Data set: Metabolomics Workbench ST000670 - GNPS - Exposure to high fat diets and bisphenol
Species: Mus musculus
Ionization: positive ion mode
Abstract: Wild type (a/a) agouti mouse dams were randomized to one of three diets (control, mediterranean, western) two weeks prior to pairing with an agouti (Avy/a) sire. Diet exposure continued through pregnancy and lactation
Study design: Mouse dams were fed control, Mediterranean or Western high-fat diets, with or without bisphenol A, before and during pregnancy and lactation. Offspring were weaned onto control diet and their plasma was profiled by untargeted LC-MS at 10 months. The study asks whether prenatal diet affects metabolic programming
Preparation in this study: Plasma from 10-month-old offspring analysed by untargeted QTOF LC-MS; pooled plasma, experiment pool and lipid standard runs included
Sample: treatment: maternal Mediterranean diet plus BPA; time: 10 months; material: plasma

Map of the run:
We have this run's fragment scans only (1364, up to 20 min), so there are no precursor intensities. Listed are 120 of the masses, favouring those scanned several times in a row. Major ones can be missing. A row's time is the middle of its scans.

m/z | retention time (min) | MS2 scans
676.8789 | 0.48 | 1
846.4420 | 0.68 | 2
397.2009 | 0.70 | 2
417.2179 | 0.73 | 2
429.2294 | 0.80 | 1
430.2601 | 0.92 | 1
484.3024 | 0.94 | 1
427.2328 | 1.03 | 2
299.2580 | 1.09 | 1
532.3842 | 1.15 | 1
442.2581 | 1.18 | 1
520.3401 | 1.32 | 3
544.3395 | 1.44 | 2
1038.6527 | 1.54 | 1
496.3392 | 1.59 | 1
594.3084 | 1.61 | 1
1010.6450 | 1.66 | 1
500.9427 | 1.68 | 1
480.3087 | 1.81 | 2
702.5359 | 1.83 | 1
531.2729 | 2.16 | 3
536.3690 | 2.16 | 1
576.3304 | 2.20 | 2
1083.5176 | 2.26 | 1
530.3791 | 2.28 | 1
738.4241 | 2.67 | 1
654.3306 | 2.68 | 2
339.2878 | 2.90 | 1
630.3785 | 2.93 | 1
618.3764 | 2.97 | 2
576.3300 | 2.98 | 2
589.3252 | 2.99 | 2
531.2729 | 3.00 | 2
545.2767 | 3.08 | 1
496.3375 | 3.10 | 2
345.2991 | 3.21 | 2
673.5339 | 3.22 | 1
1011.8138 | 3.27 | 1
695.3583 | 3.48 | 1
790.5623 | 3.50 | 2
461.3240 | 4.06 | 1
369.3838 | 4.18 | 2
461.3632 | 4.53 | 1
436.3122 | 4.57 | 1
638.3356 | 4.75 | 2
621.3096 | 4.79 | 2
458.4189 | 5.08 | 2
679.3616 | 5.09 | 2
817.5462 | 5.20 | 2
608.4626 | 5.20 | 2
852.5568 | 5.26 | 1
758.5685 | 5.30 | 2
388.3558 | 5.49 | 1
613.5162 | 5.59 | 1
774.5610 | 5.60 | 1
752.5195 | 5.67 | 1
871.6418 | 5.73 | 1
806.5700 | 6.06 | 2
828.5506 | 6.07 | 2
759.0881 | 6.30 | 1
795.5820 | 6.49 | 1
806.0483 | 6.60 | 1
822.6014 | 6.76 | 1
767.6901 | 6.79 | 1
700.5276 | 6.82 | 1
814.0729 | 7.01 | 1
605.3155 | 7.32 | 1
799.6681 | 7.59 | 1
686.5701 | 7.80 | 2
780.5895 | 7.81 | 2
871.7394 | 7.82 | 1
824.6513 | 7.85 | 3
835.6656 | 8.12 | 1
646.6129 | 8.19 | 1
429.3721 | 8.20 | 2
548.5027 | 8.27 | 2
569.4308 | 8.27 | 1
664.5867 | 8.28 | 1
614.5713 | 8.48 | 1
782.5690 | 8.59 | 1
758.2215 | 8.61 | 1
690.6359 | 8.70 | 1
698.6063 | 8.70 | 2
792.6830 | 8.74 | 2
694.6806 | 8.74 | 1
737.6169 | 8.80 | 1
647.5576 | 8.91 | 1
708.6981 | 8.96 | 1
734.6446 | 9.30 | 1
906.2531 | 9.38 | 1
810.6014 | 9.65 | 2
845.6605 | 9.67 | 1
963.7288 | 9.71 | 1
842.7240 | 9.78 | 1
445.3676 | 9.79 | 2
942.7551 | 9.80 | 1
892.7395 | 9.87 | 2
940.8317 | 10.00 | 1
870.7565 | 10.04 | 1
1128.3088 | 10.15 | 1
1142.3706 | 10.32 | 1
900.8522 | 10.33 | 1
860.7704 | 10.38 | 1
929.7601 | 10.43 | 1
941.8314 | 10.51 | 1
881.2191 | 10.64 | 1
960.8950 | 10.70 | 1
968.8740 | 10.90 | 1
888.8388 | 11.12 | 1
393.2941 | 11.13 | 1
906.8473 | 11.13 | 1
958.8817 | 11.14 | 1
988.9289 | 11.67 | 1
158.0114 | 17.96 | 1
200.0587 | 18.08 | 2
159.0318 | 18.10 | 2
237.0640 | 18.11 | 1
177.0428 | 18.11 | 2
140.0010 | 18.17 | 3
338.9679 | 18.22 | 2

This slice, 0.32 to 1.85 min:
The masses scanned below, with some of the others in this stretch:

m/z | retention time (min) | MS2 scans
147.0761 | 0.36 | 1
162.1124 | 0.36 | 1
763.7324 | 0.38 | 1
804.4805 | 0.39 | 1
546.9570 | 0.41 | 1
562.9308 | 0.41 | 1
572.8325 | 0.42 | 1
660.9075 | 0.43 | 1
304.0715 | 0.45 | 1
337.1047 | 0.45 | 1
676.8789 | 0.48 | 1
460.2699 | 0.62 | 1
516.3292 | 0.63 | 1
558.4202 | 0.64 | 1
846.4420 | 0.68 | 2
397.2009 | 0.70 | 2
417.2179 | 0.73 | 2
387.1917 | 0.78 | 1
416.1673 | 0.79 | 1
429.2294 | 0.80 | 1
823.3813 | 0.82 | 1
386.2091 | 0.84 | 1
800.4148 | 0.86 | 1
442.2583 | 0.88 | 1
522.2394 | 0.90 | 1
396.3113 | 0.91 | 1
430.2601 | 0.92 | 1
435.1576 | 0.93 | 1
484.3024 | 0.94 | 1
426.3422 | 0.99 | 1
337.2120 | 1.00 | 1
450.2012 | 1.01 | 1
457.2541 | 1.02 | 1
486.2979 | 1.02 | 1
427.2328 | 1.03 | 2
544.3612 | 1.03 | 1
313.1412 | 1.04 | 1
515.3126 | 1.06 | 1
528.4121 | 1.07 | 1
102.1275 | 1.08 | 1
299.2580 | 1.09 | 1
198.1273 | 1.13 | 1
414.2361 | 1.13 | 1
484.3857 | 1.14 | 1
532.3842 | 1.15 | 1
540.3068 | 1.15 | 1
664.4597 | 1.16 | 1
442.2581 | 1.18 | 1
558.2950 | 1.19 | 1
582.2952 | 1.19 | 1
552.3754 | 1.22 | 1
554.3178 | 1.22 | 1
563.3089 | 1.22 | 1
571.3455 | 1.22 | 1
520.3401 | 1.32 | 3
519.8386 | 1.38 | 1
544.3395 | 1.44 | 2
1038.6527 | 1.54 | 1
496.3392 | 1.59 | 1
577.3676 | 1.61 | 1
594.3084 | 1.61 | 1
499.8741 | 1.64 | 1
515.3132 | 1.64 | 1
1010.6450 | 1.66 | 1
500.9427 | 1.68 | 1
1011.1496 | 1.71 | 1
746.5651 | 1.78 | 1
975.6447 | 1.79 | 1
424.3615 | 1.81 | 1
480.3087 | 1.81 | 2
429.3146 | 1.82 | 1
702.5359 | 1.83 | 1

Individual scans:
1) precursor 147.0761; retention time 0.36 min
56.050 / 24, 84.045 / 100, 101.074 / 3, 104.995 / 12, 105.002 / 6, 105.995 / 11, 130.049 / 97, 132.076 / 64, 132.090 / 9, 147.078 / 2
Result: [M+H]+ of C5H10N2O3, probably Glutamine, NC(=O)CCC(N)C(=O)O. A better scan would help confirm this. Estimated probability 0.76.
Annotated peaks:
- 147.078: C5H11N2O3+ (precursor)
- 130.049: C5H8NO3+ loss of NH3
- 84.045: C4H6NO+ loss of CH5NO2
- 56.050: C3H6N+ loss of C2H5NO3
Possible structures for C5H10N2O3 [M+H]+ (probability):
- Glutamine, NC(=O)CCC(N)C(=O)O 76%
- other 24%

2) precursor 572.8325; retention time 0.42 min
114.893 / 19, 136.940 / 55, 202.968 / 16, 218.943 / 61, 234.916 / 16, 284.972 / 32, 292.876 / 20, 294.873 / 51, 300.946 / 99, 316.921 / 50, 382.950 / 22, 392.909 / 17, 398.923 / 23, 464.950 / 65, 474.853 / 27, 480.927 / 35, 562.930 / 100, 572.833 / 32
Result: Likely inorganic or metal-containing ion. Estimated probability 0.80.

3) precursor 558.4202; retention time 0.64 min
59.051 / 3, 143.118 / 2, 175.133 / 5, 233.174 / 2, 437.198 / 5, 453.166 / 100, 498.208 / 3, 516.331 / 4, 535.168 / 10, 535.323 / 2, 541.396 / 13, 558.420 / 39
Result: Tentative composition C27H60NO10+. A better scan would help confirm this. Much of the strong signal is not assigned to this ion.

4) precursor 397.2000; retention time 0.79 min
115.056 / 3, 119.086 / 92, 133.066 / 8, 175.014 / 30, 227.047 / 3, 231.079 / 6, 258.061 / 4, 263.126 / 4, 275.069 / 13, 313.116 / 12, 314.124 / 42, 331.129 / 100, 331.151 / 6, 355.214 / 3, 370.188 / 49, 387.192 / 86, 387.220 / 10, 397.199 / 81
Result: The ion is C24H29O5+. A better scan would help confirm this. Much of the strong signal is not assigned to this ion.

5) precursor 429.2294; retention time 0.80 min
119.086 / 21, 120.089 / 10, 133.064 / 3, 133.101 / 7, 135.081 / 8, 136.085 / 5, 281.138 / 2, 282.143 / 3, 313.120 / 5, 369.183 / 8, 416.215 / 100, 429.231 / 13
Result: Tentative composition C25H33O6+. A better scan would help confirm this. Much of the strong signal is not assigned to this ion.

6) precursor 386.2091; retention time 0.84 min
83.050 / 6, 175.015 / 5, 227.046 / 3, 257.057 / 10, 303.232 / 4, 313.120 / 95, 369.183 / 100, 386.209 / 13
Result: Tentative composition C19H33NO5P+. Estimated probability 0.57.
Annotated peaks:
- 386.209: C19H33NO5P+ (precursor)
- 369.183: C19H30O5P+ loss of NH3
- 313.120: C15H22O5P+ loss of C4H11N
- 257.057: C11H14O5P+
- 175.015: C6H8O4P+
- 83.050: C5H7O+

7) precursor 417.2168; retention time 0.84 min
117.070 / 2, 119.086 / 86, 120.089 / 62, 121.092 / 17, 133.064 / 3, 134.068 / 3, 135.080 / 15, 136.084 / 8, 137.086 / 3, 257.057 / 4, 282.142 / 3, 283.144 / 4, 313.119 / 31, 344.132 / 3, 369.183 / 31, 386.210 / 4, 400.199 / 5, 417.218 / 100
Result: Tentative formulas, best first: C23H30FN2O4+, score 0.86. The first would be C23H29FN2O4 as [M+H]+. If C23H30FN2O4+: assigned ions: 313.119 C17H17N2O4+, 257.057 C13H9N2O4+, 135.080 C9H11O+.

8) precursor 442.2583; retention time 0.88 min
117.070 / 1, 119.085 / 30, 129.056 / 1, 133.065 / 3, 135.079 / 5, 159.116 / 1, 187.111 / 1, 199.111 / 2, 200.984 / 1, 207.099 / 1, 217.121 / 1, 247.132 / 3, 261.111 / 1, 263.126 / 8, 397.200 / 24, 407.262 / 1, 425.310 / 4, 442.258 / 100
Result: Tentative composition C26H36NO5+. Estimated probability 0.56.
Annotated peaks:
- 442.258: C26H36NO5+ (precursor)
- 397.200: C24H29O5+ loss of C2H7N
- 263.126: C15H19O4+
- 247.132: C15H19O3+
- 199.111: C14H15O+
- 135.079: C9H11O+
- 133.065: C9H9O+
- 119.085: C9H11+

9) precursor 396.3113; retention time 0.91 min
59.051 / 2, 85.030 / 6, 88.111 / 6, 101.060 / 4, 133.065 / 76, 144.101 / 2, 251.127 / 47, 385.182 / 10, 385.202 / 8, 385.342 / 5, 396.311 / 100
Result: Small ions: 88.111 C5H14N+. Tentative formulas, best first: C23H42NO4+, score 0.25.

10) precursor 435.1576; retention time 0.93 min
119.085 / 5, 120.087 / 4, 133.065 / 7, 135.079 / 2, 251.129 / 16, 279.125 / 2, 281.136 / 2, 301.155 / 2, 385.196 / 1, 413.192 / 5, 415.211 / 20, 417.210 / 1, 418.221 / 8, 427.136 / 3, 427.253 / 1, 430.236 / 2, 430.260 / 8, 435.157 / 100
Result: Tentative composition C24H28KO5+. Another ion of the same compound would help confirm this.

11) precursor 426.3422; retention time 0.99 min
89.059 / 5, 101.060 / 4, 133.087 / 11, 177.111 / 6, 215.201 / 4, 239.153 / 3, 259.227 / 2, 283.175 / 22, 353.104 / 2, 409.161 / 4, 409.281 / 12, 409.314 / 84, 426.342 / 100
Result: Likely formula C21H44O7 ([M+NH4]+, ion C21H48NO7+). Estimated probability 0.96. Likely class: Organooxygen compounds.
Annotated peaks:
- 426.342: C21H48NO7+ (precursor)
- 409.314: C21H45O7+ loss of NH3
- 283.175: C12H27O7+
- 215.201: C13H27O2+
- 133.087: C6H13O3+
- 101.060: C5H9O2+
- 89.059: C4H9O2+
Possible structures for C21H44O7 [M+NH4]+ (probability):
- CCCCCCCCCOCCOCCOCCOCCOCCOCCO 43%
- other 57%

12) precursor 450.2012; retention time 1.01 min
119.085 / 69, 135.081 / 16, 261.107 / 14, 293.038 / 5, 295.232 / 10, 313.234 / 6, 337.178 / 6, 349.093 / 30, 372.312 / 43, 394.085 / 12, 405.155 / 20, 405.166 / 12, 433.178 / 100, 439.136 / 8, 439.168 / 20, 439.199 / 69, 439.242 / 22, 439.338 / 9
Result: Losses from the precursor: NH3 to 433.178. Small ions: 119.085 C9H11+.

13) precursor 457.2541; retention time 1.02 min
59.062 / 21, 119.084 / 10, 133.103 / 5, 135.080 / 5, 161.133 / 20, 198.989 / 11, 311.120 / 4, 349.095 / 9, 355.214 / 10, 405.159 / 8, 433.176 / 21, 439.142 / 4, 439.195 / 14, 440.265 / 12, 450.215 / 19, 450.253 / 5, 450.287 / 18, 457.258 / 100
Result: Small ions: 161.133 C12H17+.

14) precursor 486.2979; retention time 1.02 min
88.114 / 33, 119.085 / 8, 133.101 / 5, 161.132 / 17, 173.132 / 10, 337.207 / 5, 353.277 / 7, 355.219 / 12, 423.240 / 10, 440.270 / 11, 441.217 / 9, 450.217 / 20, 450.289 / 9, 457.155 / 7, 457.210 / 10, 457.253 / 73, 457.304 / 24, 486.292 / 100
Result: Small ions: 133.101 C10H13+, 119.085 C9H11+.

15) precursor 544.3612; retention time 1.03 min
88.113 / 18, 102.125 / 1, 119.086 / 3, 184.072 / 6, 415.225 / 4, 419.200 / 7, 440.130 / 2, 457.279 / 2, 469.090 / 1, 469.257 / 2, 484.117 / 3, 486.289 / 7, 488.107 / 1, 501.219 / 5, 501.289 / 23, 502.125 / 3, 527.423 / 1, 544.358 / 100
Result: Small ions: 119.086 C9H11+, 88.113 C5H14N+.

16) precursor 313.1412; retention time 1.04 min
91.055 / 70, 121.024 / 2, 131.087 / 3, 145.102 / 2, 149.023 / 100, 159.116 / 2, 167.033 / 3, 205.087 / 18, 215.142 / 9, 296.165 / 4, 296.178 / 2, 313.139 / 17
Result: [M+H]+ of C19H20O4; probably Benzyl butyl phthalate, CCCCOC(=O)c1ccccc1C(=O)OCc1ccccc1 or a near isomer. Estimated probability 0.80.
Annotated peaks:
- 215.142: C15H19O+ loss of C4H2O3
- 205.087: C12H13O3+
- 149.023: C8H5O3+
- 91.055: C7H7+
Possible structures for C19H20O4 [M+H]+ (probability):
- Benzyl butyl phthalate, CCCCOC(=O)c1ccccc1C(=O)OCc1ccccc1 44%
- other 56%

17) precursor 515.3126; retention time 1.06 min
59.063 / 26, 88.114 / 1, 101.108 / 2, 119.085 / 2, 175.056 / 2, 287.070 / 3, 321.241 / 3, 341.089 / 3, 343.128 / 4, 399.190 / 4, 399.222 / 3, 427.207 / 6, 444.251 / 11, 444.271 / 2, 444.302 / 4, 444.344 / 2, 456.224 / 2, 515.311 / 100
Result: Small ions: 101.108 C5H13N2+, 88.114 C5H14N+.

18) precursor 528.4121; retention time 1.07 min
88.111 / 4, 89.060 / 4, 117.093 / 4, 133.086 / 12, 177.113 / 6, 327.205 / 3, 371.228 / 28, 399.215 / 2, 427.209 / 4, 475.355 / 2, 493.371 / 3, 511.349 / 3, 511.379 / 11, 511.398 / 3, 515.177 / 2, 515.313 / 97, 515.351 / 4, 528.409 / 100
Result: Tentative composition C26H58NO9+.

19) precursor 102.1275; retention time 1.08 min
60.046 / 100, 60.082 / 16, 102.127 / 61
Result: Tentative composition C6H16N+. Much of the strong signal is not assigned to this ion.

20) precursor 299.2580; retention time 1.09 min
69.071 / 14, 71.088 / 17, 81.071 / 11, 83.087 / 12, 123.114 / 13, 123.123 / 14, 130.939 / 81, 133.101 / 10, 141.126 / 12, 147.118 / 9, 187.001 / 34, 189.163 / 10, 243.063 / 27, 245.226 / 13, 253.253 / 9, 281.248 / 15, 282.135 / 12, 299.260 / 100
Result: The ion is C18H35O3+.

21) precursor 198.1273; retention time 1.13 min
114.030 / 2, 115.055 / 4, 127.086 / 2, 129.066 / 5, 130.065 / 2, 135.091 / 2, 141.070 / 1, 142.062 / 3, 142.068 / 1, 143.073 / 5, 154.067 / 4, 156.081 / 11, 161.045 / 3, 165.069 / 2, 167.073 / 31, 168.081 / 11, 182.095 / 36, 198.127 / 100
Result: Likely formula C14H15N ([M+H]+, ion C14H16N+). Estimated probability 0.80.
Annotated peaks:
- 198.127: C14H16N+ (precursor)
- 182.095: C13H12N+ loss of CH4
- 168.081: C12H10N+ loss of C2H6
- 156.081: C11H10N+ loss of C3H6
- 130.065: C9H8N+ loss of C5H8
- 115.055: C9H7+ loss of C5H9N

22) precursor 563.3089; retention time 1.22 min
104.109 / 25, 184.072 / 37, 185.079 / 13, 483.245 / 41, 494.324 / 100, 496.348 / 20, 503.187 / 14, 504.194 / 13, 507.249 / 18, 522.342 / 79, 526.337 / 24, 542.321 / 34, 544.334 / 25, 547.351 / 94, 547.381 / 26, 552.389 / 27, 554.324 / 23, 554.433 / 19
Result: Losses from the precursor: C4H8 to 507.249.

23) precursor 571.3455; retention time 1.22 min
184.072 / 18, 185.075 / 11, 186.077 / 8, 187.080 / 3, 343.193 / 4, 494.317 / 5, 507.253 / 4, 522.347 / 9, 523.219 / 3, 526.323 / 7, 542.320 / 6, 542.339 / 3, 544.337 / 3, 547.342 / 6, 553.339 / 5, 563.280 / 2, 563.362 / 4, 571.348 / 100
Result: Losses from the precursor: HCN to 544.337, CH3NO to 526.323.

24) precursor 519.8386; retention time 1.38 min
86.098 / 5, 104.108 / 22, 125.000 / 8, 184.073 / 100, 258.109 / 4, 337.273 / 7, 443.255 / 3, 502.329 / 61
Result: Small ions: 104.108 C5H14NO+, 86.098 C5H12N+.

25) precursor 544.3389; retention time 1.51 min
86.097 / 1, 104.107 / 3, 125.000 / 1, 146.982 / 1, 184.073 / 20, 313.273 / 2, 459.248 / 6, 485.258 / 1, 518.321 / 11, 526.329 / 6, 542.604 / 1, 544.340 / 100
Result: Likely formula C28H50NO7P ([M+H]+, ion C28H51NO7P+). Estimated probability 0.94.
Annotated peaks:
- 544.340: C28H51NO7P+ (precursor)
- 526.329: C28H49NO6P+ loss of H2O
- 518.321: C26H49NO7P+ loss of C2H2
- 459.248: C23H40O7P+ loss of C5H11N
- 313.273: C19H37O3+
- 184.073: C5H15NO4P+
- 125.000: C2H6O4P+
- 104.107: C5H14NO+

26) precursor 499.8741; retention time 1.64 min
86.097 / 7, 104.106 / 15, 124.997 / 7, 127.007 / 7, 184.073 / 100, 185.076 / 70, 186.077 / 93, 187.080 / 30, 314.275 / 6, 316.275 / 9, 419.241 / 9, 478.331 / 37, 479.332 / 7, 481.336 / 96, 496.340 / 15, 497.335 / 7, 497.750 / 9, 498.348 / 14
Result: Small ions: 104.106 C5H14NO+, 86.097 C5H12N+.

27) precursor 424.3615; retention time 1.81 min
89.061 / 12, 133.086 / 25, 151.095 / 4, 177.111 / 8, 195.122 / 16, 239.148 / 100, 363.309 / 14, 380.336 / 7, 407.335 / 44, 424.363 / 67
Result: [M+NH4]+ of C22H46O6; probably Laureth-5, CCCCCCCCCCCCOCCOCCOCCOCCOCCO or a near isomer. Estimated probability 0.78. Likely class: Organooxygen compounds.
Annotated peaks:
- 424.363: C22H50NO6+ (precursor)
- 407.335: C22H47O6+ loss of NH3
- 363.309: C20H43O5+ loss of C2H7NO
- 239.148: C10H23O6+
- 195.122: C8H19O5+

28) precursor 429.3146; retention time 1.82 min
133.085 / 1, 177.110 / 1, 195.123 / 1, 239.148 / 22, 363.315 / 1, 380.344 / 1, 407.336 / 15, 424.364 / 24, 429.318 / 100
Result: Elutes with scan 27, and the two masses fit one molecule, C22H46O6, as [M+NH4]+ there and [M+Na]+ here. The ion is then C22H46NaO6+.

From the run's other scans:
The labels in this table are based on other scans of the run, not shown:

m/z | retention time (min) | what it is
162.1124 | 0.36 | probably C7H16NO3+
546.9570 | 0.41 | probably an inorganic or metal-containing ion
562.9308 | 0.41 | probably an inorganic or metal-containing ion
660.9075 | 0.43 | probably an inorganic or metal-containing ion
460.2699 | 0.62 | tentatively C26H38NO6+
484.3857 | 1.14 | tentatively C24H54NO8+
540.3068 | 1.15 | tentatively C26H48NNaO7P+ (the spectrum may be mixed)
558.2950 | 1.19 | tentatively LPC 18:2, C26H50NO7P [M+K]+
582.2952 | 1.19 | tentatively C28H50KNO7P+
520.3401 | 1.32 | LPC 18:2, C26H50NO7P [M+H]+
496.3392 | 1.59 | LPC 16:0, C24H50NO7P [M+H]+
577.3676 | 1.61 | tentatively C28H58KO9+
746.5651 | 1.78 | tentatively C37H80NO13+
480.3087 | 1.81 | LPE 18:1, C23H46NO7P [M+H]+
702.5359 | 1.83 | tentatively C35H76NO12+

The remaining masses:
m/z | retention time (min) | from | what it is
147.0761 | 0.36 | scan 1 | likely Glutamine, C5H10N2O3 [M+H]+
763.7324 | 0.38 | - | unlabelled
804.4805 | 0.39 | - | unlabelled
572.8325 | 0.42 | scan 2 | probably an inorganic or metal-containing ion
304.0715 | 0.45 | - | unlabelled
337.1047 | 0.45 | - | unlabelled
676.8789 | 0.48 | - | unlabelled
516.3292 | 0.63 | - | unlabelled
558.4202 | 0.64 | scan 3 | tentatively C27H60NO10+ (the spectrum may be mixed)
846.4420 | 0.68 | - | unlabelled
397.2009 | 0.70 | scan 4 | probably C24H29O5+ (the spectrum may be mixed)
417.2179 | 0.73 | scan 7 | unlabelled
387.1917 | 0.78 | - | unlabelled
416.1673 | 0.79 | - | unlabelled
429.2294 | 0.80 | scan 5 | tentatively C25H33O6+ (the spectrum may be mixed)
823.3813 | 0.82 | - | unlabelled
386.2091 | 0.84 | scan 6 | tentatively C19H33NO5P+
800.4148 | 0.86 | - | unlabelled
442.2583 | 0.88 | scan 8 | tentatively C26H36NO5+
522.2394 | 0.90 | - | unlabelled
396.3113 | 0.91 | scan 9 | unlabelled
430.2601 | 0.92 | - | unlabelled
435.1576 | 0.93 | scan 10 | tentatively C24H28KO5+
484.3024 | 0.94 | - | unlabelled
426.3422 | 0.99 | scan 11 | probably C21H44O7 [M+NH4]+
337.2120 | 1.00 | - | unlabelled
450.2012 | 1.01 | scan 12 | unlabelled
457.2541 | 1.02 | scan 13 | unlabelled
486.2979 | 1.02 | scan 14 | unlabelled
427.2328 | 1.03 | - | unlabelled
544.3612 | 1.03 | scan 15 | unlabelled
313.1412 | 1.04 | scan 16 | likely Benzyl butyl phthalate or an isomer, C19H20O4 [M+H]+, usually a lab contaminant
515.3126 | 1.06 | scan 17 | unlabelled
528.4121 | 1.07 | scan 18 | tentatively C26H58NO9+
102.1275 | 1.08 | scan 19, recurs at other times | tentatively C6H16N+ (the spectrum may be mixed) (perhaps background, or a peak's tail)
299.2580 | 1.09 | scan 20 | probably C18H35O3+
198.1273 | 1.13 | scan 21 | probably C14H15N [M+H]+
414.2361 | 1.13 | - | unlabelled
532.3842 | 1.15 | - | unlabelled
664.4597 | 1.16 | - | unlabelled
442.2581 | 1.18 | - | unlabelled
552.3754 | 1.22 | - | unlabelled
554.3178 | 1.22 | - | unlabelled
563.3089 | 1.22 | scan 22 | unlabelled
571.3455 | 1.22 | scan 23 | unlabelled
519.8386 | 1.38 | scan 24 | unlabelled
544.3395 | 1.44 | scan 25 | probably C28H50NO7P [M+H]+
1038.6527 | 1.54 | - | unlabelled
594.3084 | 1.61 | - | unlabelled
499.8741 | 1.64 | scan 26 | unlabelled
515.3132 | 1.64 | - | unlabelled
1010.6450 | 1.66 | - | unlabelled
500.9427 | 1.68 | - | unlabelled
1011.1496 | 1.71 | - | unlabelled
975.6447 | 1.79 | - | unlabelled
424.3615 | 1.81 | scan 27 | likely Laureth-5 or an isomer, C22H46O6 [M+NH4]+, usually a lab contaminant
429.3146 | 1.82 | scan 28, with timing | probably [M+Na]+ of the molecule that gives 424.3615 (likely Laureth-5 or an isomer), usually a lab contaminant

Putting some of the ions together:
- At 1.81 min, 2 masses probably come from one molecule, likely Laureth-5 or an isomer (C22H46O6), usually a lab contaminant: 424.3615 [M+NH4]+ and 429.3146 [M+Na]+.